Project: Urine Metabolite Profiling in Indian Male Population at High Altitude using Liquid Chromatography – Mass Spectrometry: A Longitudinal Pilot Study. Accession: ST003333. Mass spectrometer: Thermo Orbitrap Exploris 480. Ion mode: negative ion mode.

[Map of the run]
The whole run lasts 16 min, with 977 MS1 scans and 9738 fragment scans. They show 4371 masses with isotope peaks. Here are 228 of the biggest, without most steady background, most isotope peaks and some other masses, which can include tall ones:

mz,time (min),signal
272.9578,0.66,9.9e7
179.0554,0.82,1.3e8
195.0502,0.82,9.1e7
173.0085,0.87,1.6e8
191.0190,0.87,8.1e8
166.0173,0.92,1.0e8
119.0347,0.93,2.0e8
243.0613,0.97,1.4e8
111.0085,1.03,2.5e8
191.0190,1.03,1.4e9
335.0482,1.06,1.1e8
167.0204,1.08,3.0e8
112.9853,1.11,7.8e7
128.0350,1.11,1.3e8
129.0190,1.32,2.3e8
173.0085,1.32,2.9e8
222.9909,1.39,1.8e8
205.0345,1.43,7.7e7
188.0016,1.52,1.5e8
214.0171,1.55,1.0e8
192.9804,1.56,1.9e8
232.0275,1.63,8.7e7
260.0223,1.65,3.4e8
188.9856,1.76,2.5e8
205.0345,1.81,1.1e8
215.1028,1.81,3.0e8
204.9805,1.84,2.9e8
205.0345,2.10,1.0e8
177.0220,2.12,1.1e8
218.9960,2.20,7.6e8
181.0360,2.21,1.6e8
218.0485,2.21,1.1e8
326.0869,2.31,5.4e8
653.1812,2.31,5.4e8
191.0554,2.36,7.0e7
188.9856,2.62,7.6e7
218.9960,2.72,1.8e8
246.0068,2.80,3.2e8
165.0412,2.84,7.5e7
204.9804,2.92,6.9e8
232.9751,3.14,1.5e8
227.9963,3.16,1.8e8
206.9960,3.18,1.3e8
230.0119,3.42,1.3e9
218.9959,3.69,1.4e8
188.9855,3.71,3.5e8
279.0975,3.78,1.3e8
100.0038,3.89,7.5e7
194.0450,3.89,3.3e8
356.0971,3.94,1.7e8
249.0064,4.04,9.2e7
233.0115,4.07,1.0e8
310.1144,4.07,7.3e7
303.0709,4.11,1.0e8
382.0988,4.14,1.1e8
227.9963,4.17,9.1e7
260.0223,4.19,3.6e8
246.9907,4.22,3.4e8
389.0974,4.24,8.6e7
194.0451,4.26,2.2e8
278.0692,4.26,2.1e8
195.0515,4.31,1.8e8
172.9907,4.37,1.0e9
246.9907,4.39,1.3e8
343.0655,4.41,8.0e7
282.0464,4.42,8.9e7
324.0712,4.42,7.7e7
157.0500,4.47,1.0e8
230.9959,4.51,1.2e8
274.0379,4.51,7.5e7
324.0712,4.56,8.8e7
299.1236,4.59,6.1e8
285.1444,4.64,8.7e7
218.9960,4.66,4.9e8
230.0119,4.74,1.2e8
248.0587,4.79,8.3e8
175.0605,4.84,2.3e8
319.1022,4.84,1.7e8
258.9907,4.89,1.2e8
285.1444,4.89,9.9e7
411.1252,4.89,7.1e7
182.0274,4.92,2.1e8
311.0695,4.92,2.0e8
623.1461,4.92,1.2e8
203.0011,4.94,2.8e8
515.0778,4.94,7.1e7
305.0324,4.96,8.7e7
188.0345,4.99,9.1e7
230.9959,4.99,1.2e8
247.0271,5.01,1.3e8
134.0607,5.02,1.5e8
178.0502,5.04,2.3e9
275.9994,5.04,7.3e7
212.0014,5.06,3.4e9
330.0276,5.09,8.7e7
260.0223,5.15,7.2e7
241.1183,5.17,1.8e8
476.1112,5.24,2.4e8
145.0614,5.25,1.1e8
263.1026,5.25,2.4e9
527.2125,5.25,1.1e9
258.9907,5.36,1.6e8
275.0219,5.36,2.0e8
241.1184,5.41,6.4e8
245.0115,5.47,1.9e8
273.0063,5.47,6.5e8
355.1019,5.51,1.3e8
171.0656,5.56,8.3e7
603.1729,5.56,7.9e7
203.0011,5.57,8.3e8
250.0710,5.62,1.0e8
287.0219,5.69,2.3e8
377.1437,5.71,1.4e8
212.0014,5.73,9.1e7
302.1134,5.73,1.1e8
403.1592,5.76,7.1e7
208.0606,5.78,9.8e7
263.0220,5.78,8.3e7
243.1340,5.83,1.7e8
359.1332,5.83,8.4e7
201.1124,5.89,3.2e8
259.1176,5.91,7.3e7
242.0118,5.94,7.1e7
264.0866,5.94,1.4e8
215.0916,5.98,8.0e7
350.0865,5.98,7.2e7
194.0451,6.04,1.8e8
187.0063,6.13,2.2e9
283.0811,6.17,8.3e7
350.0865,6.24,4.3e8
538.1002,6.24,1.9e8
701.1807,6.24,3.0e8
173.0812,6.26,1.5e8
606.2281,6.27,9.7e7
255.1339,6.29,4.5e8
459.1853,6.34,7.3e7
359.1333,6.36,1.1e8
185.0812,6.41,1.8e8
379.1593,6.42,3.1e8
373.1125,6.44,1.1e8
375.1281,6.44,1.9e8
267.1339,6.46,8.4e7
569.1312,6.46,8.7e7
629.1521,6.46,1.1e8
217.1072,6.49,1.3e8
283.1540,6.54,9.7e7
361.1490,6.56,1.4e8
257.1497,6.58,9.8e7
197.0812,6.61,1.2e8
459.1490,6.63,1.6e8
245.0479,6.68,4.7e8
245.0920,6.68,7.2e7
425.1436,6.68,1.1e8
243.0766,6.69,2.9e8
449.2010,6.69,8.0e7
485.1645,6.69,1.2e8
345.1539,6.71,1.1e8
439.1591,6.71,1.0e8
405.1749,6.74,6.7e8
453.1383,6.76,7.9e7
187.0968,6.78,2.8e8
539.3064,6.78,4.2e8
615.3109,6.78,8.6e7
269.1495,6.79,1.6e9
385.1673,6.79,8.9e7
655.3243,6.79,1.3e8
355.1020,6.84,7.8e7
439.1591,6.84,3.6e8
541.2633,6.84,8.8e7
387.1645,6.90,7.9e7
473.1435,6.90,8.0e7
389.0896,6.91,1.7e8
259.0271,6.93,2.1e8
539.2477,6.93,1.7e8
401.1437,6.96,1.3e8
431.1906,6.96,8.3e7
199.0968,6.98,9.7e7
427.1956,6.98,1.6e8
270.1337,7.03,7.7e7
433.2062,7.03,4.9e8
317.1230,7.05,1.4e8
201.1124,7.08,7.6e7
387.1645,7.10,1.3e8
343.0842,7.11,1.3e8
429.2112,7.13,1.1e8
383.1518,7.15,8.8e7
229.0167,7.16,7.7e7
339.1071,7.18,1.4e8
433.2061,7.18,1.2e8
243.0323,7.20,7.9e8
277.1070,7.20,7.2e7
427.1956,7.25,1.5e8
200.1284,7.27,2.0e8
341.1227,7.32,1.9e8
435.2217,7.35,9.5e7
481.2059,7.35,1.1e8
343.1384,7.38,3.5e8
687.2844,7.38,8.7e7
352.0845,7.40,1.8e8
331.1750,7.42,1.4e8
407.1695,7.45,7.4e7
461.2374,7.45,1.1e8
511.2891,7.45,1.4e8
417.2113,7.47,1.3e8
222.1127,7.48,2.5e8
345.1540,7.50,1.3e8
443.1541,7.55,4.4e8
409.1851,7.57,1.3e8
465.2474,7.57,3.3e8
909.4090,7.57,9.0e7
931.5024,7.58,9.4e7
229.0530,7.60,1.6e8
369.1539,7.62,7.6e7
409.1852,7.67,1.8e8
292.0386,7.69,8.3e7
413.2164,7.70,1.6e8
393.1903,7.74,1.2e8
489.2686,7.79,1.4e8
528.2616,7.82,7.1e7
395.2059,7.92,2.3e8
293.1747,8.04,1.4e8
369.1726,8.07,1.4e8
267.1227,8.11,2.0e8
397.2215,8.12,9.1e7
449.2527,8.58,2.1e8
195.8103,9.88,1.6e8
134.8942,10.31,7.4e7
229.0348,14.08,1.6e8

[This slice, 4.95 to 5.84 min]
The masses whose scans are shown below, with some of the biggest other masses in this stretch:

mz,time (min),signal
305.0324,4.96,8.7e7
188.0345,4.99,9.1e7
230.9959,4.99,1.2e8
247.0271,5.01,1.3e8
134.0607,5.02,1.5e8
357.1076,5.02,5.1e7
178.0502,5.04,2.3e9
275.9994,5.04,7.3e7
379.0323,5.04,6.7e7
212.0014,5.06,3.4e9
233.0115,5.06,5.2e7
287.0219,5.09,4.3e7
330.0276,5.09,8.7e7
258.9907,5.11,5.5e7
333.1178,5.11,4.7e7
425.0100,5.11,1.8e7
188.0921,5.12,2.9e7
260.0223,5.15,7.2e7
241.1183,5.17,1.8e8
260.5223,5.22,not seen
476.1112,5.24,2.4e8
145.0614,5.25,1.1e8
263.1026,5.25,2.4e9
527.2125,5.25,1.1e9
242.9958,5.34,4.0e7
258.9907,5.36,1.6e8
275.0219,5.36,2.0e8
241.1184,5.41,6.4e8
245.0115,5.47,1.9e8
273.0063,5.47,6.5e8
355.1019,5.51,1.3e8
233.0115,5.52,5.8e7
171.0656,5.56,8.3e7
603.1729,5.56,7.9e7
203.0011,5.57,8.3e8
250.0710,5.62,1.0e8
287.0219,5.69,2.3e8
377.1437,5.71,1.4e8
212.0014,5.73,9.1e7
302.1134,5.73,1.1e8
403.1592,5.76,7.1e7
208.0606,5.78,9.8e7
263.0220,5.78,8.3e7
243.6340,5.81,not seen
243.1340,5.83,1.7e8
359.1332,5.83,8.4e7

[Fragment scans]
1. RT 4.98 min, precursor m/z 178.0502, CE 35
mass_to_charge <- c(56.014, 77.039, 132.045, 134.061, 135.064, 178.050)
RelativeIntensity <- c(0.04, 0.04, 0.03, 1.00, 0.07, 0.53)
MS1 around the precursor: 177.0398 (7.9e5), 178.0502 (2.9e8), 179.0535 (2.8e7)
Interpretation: Composition C9H8NO3-; not identified further.
Peaks: 77.039 = C6H5-; 134.061 = C8H8NO- loss of CO2; 178.050 = precursor

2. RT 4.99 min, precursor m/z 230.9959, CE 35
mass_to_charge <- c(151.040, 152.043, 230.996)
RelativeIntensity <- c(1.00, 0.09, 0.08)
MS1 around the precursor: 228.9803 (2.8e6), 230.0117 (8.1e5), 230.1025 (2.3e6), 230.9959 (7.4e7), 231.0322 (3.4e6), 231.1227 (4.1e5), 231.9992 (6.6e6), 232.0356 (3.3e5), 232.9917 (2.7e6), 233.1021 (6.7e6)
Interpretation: C8H7O6S-; most likely C8H8O6S as [M-H]-. No structure assigned.
Peaks: 151.040 = C8H7O3- loss of SO3; 230.996 = precursor

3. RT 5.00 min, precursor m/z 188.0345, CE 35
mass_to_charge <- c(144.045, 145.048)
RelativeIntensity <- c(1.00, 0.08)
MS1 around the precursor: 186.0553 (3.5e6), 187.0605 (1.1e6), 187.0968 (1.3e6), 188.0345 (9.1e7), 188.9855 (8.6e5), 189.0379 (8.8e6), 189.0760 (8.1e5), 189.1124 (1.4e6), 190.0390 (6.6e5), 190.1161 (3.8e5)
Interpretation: C10H6NO3-; most likely C10H7NO3 as [M-H]-. No structure assigned.
Peaks: 144.045 = C9H6NO- loss of CO2
Chance of each structure for C10H7NO3 [M-H]-: Kynurenic acid, O=C(O)c1cc(=O)c2ccccc2[nH]1 36%; 4-oxo-1H-quinoline-3-carboxylic acid, O=C(O)c1cnc2ccccc2c1O 4%; other 60%

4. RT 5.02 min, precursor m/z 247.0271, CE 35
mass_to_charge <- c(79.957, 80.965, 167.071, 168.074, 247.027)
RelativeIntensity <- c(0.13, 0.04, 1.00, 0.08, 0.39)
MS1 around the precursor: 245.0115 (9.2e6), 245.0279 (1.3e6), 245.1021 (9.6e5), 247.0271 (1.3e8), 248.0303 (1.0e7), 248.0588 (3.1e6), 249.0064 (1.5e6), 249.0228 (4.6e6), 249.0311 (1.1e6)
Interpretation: C9H11O6S-; most likely C9H12O6S as [M-H]-. No structure assigned. Likely class: Organic sulfuric acids and derivatives.
Peaks: 80.965 = HO3S-; 167.071 = C9H11O3- loss of SO3; 247.027 = precursor

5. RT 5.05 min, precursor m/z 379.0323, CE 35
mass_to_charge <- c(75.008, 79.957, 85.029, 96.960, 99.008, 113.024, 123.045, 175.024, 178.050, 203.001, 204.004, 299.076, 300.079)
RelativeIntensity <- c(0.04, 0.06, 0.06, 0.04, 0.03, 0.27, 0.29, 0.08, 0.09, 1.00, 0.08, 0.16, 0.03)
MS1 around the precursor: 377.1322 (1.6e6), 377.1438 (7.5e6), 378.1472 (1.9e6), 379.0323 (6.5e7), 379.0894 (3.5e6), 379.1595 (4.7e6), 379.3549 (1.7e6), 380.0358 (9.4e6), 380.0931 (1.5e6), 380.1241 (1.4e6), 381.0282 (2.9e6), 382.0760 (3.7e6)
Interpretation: C13H15O11S-; most likely C13H16O11S as [M-H]-. No structure assigned. Likely class: Organooxygen compounds.
Peaks: 85.029 = C4H5O2-; 96.960 = HO4S-; 113.024 = C5H5O3-; 123.045 = C7H7O2-; 175.024 = C6H7O6-; 203.001 = C7H7O5S-; 299.076 = C13H15O8- loss of SO3

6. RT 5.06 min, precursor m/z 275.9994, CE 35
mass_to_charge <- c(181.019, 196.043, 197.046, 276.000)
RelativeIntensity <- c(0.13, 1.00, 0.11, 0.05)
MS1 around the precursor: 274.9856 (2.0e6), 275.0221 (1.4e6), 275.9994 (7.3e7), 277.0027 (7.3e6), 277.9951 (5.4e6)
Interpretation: C9H10NO5S2-; most likely C9H11NO5S2 as [M-H]-. No structure assigned.
Peaks: 181.019 = C8H7NO2S-•; 196.043 = C9H10NO2S- loss of SO3; 276.000 = precursor
Chance of each structure for C9H11NO5S2 [M-H]-: 3-(methylthio)acetaminophen sulfate, CSc1cc(NC(C)=O)ccc1OS(=O)(=O)O 18%; other 82%

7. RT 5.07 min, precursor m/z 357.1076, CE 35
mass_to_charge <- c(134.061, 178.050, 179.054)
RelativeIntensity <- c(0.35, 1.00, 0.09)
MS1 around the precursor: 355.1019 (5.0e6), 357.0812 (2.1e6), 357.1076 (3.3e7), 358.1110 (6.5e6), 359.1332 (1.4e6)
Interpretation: Composition C18H17N2O6-; not identified further.
Peaks: 134.061 = C8H8NO-; 178.050 = C9H8NO3-

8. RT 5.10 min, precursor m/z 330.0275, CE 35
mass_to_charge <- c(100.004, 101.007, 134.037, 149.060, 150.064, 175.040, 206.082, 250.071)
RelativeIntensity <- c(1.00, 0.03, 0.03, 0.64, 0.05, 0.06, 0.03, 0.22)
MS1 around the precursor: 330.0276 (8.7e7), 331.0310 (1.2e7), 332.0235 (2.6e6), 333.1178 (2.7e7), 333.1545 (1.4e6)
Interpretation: C12H12NO8S-; most likely C12H13NO8S as [M-H]-. No structure assigned. Likely class: Carboxylic acids and derivatives.
Peaks: 100.004 = C3H2NO3-; 149.060 = C9H9O2-; 175.040 = C10H7O3-; 250.071 = C12H12NO5- loss of SO3
Chance of each structure for C12H13NO8S [M-H]-: COc1cc(C=CC(=O)NCC(=O)O)ccc1OS(=O)(=O)O (in silico) 11%; other 89%

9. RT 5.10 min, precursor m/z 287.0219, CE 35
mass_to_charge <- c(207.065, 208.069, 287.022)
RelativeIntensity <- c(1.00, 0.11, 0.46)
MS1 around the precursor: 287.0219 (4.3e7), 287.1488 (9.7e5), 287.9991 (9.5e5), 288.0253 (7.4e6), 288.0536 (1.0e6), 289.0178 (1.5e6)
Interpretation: C11H11O7S-; most likely C11H12O7S as [M-H]-. No structure assigned.
Peaks: 207.065 = C11H11O4- loss of SO3; 287.022 = precursor
Chance of each structure for C11H12O7S [M-H]-: O=C1CCC(Cc2ccc(OS(=O)(=O)O)c(O)c2)O1 11%; O=C1CCC(Cc2ccc(O)c(OS(=O)(=O)O)c2)O1 11%; other 78%

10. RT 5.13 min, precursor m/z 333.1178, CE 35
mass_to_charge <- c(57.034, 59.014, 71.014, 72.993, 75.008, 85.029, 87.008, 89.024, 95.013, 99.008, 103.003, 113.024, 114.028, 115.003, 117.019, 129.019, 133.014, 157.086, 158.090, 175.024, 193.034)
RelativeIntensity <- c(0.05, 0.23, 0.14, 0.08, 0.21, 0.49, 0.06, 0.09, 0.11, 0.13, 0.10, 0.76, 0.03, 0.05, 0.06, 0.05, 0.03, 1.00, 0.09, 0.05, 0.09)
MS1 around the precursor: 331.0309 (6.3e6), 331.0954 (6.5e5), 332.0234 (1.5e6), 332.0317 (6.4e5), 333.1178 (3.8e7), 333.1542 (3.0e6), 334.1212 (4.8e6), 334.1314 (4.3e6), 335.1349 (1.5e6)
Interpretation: C14H21O9-; most likely C14H22O9 as [M-H]-. No structure assigned. Likely class: Organooxygen compounds.
Peaks: 57.034 = C3H5O-; 59.014 = C2H3O2-; 71.014 = C3H3O2-; 72.993 = C2HO3-; 75.008 = C2H3O3-; 85.029 = C4H5O2-; 87.008 = C3H3O3-; 89.024 = C3H5O3-; 95.013 = C5H3O2-; 99.008 = C4H3O3-; 103.003 = C3H3O4-; 113.024 = C5H5O3-; 115.003 = C4H3O4-; 117.019 = C4H5O4-; 129.019 = C5H5O4-; 157.086 = C8H13O3-; 175.024 = C6H7O6-; 193.034 = C6H9O7-

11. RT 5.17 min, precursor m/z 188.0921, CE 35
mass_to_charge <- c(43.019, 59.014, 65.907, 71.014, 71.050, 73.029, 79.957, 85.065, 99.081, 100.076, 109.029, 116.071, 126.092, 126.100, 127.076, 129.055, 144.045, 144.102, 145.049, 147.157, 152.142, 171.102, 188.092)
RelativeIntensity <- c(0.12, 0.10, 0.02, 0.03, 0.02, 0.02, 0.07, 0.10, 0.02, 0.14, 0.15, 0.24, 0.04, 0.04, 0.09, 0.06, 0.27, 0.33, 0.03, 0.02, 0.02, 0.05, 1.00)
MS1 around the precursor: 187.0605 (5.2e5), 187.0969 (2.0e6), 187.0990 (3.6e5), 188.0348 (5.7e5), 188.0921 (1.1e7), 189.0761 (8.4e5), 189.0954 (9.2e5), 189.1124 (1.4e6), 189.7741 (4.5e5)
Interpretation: C8H14NO4-; most likely C8H15NO4 as [M-H]-. No structure assigned. Likely class: Carboxylic acids and derivatives.
Peaks: 43.019 = C2H3O-; 59.014 = C2H3O2-; 71.014 = C3H3O2-; 71.050 = C4H7O-; 73.029 = C3H5O2-; 85.065 = C5H9O-; 99.081 = C6H11O- loss of C2H3NO3; 100.076 = C5H10NO- loss of C3H4O3; 109.029 = C6H5O2-; 116.071 = C5H10NO2- loss of C3H4O2; 126.092 = C7H12NO- loss of CH2O3; 127.076 = C7H11O2- loss of CH3NO2; 129.055 = C6H9O3- loss of C2H5NO; 144.102 = C7H14NO2- loss of CO2; 188.092 = precursor
Chance of each structure for C8H15NO4 [M-H]-: N-Lactoyl-valine (N-Lac-Val), CC(O)C(=O)NC(C(=O)O)C(C)C 13%; other 87%

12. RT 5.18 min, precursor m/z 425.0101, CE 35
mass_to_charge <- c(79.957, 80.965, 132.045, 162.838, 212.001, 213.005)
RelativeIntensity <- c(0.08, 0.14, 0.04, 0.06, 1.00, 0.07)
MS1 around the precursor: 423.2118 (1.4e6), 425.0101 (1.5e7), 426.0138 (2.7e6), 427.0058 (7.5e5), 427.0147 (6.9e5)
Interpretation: Composition C16H13N2O8S2-; not identified further. Likely class: Organic sulfuric acids and derivatives.
Peaks: 80.965 = HO3S-; 212.001 = C8H6NO4S-

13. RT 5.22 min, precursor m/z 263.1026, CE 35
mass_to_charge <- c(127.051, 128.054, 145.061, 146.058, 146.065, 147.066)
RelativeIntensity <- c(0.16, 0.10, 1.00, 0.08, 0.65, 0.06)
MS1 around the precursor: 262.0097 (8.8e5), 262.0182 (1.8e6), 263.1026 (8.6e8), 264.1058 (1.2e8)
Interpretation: C13H16N2O4, seen as [M-H]-; assigned to Phenylacetylglutamine, NC(=O)CCC(NC(=O)Cc1ccccc1)C(=O)O. Likely class: Carboxylic acids and derivatives.
Peaks: 127.051 = C5H7N2O2-; 145.061 = C5H9N2O3- (*NC(CCC(N)=O)C(=O)O)
Chance of each structure for C13H16N2O4 [M-H]-: Phenylacetylglutamine, NC(=O)CCC(NC(=O)Cc1ccccc1)C(=O)O 99%; other 1%

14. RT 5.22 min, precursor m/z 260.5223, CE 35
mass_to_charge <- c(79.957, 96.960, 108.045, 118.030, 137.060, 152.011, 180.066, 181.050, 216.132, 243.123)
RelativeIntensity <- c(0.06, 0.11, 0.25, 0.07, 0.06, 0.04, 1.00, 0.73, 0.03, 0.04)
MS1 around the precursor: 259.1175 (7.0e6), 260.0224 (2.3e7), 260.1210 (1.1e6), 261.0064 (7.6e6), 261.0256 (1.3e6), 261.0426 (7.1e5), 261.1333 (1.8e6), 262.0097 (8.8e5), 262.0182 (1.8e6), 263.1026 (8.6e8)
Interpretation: No formula scored well. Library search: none.

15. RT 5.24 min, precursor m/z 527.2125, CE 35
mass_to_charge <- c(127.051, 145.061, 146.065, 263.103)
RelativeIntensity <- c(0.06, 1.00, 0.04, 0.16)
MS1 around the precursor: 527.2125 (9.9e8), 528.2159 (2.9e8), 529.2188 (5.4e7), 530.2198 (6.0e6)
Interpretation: Comes out with scan 13, and together they fit one molecule, C13H16N2O4, as [M-H]- there and [2M-H]- here. That would make the ion C26H31N4O8-.
Peaks: 127.051 = C5H7N2O2-; 145.061 = C5H9N2O3-; 263.103 = C13H15N2O4-

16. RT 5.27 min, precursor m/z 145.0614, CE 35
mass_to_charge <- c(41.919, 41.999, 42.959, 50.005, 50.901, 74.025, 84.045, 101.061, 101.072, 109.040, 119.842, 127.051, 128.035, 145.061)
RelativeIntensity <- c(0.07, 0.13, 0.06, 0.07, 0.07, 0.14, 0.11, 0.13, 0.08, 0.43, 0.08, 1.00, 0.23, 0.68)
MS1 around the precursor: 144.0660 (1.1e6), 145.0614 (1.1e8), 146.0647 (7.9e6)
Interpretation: Elutes with scan 13, whose fragments include this mass, so it may be a piece broken off in the ion source. From this scan alone: [M-H]-, C5H10N2O3, C(=O)(O)C(N)CCC(N)=O, Glutamine [level 2] Ambiguous: Ala-gly (CC(N)C(=O)NCC(=O)O) fits too.
Peaks: 74.025 = C2H4NO2- loss of C3H5NO; 84.045 = C4H6NO- loss of CH3NO2; 101.072 = C4H9N2O- loss of CO2; 109.040 = C5H5N2O- loss of 2 H2O; 127.051 = C5H7N2O2- loss of H2O; 128.035 = C5H6NO3- loss of NH3; 145.061 = precursor

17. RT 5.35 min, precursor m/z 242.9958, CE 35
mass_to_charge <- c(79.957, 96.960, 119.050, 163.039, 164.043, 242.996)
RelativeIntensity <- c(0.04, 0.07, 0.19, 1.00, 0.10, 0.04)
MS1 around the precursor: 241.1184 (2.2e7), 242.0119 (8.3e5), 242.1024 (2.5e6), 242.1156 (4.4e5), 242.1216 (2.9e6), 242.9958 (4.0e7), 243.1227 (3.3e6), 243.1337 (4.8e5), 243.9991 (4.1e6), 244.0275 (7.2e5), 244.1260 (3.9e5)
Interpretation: C9H7O6S-; most likely C9H8O6S as [M-H]-. No structure assigned. Likely class: Cinnamic acids and derivatives.
Peaks: 96.960 = HO4S-; 119.050 = C8H7O-; 163.039 = C9H7O3- loss of SO3; 242.996 = precursor

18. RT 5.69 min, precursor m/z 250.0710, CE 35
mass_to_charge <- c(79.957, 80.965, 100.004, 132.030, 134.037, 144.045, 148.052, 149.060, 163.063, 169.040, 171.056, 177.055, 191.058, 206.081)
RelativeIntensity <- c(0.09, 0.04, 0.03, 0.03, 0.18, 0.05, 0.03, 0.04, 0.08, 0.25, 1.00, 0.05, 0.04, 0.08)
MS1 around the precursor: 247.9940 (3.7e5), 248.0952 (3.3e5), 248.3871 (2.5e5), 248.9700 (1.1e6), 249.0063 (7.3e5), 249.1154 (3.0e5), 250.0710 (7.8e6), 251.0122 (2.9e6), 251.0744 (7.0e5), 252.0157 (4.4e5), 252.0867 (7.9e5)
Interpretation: Tentative composition C12H12NO5-. Some main peaks are unassigned, so the spectrum may be mixed.

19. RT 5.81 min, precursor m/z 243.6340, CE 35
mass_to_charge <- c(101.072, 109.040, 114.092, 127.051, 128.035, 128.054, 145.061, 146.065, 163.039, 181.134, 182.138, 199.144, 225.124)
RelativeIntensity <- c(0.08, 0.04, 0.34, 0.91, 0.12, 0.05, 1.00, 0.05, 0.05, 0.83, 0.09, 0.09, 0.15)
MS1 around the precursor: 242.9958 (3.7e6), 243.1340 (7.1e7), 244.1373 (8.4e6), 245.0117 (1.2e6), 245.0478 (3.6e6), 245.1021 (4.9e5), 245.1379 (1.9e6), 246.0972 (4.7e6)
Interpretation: No formula scored well. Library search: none.

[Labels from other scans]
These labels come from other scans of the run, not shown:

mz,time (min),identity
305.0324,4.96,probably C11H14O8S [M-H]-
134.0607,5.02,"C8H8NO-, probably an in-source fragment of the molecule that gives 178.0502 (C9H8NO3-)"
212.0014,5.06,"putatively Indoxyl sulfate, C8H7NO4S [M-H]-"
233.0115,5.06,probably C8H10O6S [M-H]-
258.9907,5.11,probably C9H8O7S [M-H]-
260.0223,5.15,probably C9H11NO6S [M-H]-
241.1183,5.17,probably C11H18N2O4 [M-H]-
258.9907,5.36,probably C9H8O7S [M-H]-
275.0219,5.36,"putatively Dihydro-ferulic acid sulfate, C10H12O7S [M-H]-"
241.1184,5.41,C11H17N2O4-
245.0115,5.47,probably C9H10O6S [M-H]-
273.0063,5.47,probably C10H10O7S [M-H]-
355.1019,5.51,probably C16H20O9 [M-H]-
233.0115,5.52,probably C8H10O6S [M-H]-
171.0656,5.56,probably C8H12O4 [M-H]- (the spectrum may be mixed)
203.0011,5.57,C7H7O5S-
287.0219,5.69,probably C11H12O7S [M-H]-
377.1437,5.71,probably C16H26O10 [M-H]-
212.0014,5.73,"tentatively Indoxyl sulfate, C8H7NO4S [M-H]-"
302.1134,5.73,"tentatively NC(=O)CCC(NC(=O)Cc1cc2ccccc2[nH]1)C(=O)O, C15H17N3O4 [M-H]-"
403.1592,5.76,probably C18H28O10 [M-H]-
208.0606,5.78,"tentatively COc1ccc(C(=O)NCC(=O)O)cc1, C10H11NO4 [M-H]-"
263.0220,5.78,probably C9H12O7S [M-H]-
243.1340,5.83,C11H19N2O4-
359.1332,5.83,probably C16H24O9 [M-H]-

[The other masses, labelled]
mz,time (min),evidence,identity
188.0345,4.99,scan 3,probably C10H7NO3 [M-H]-
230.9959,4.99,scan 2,probably C8H8O6S [M-H]-
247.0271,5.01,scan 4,probably C9H12O6S [M-H]-
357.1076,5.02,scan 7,C18H17N2O6-
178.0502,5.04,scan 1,C9H8NO3-
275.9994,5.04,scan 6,probably C9H11NO5S2 [M-H]-
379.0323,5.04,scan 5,probably C13H16O11S [M-H]-
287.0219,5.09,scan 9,probably C11H12O7S [M-H]-
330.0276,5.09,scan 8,probably C12H13NO8S [M-H]-
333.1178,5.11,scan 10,probably C14H22O9 [M-H]-
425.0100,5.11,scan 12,C16H13N2O8S2-
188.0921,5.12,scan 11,probably C8H15NO4 [M-H]-
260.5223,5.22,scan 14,unknown
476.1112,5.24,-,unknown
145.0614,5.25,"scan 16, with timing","putatively Glutamine or an isomer, C5H10N2O3 [M-H]-, though it may just be an in-source fragment of the molecule that gives 263.1026 (Phenylacetylglutamine)"
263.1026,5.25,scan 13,"Phenylacetylglutamine, C13H16N2O4 [M-H]-"
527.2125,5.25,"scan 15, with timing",probably [2M-H]- of the molecule that gives 263.1026 (Phenylacetylglutamine)
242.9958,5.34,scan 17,probably C9H8O6S [M-H]-
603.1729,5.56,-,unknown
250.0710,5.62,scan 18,tentatively C12H12NO5- (the spectrum may be mixed)
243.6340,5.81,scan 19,unknown

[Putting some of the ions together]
- At 5.25 min, 2 masses probably come from one molecule, Phenylacetylglutamine (C13H16N2O4): 263.1026 [M-H]- and 527.2125 [2M-H]-.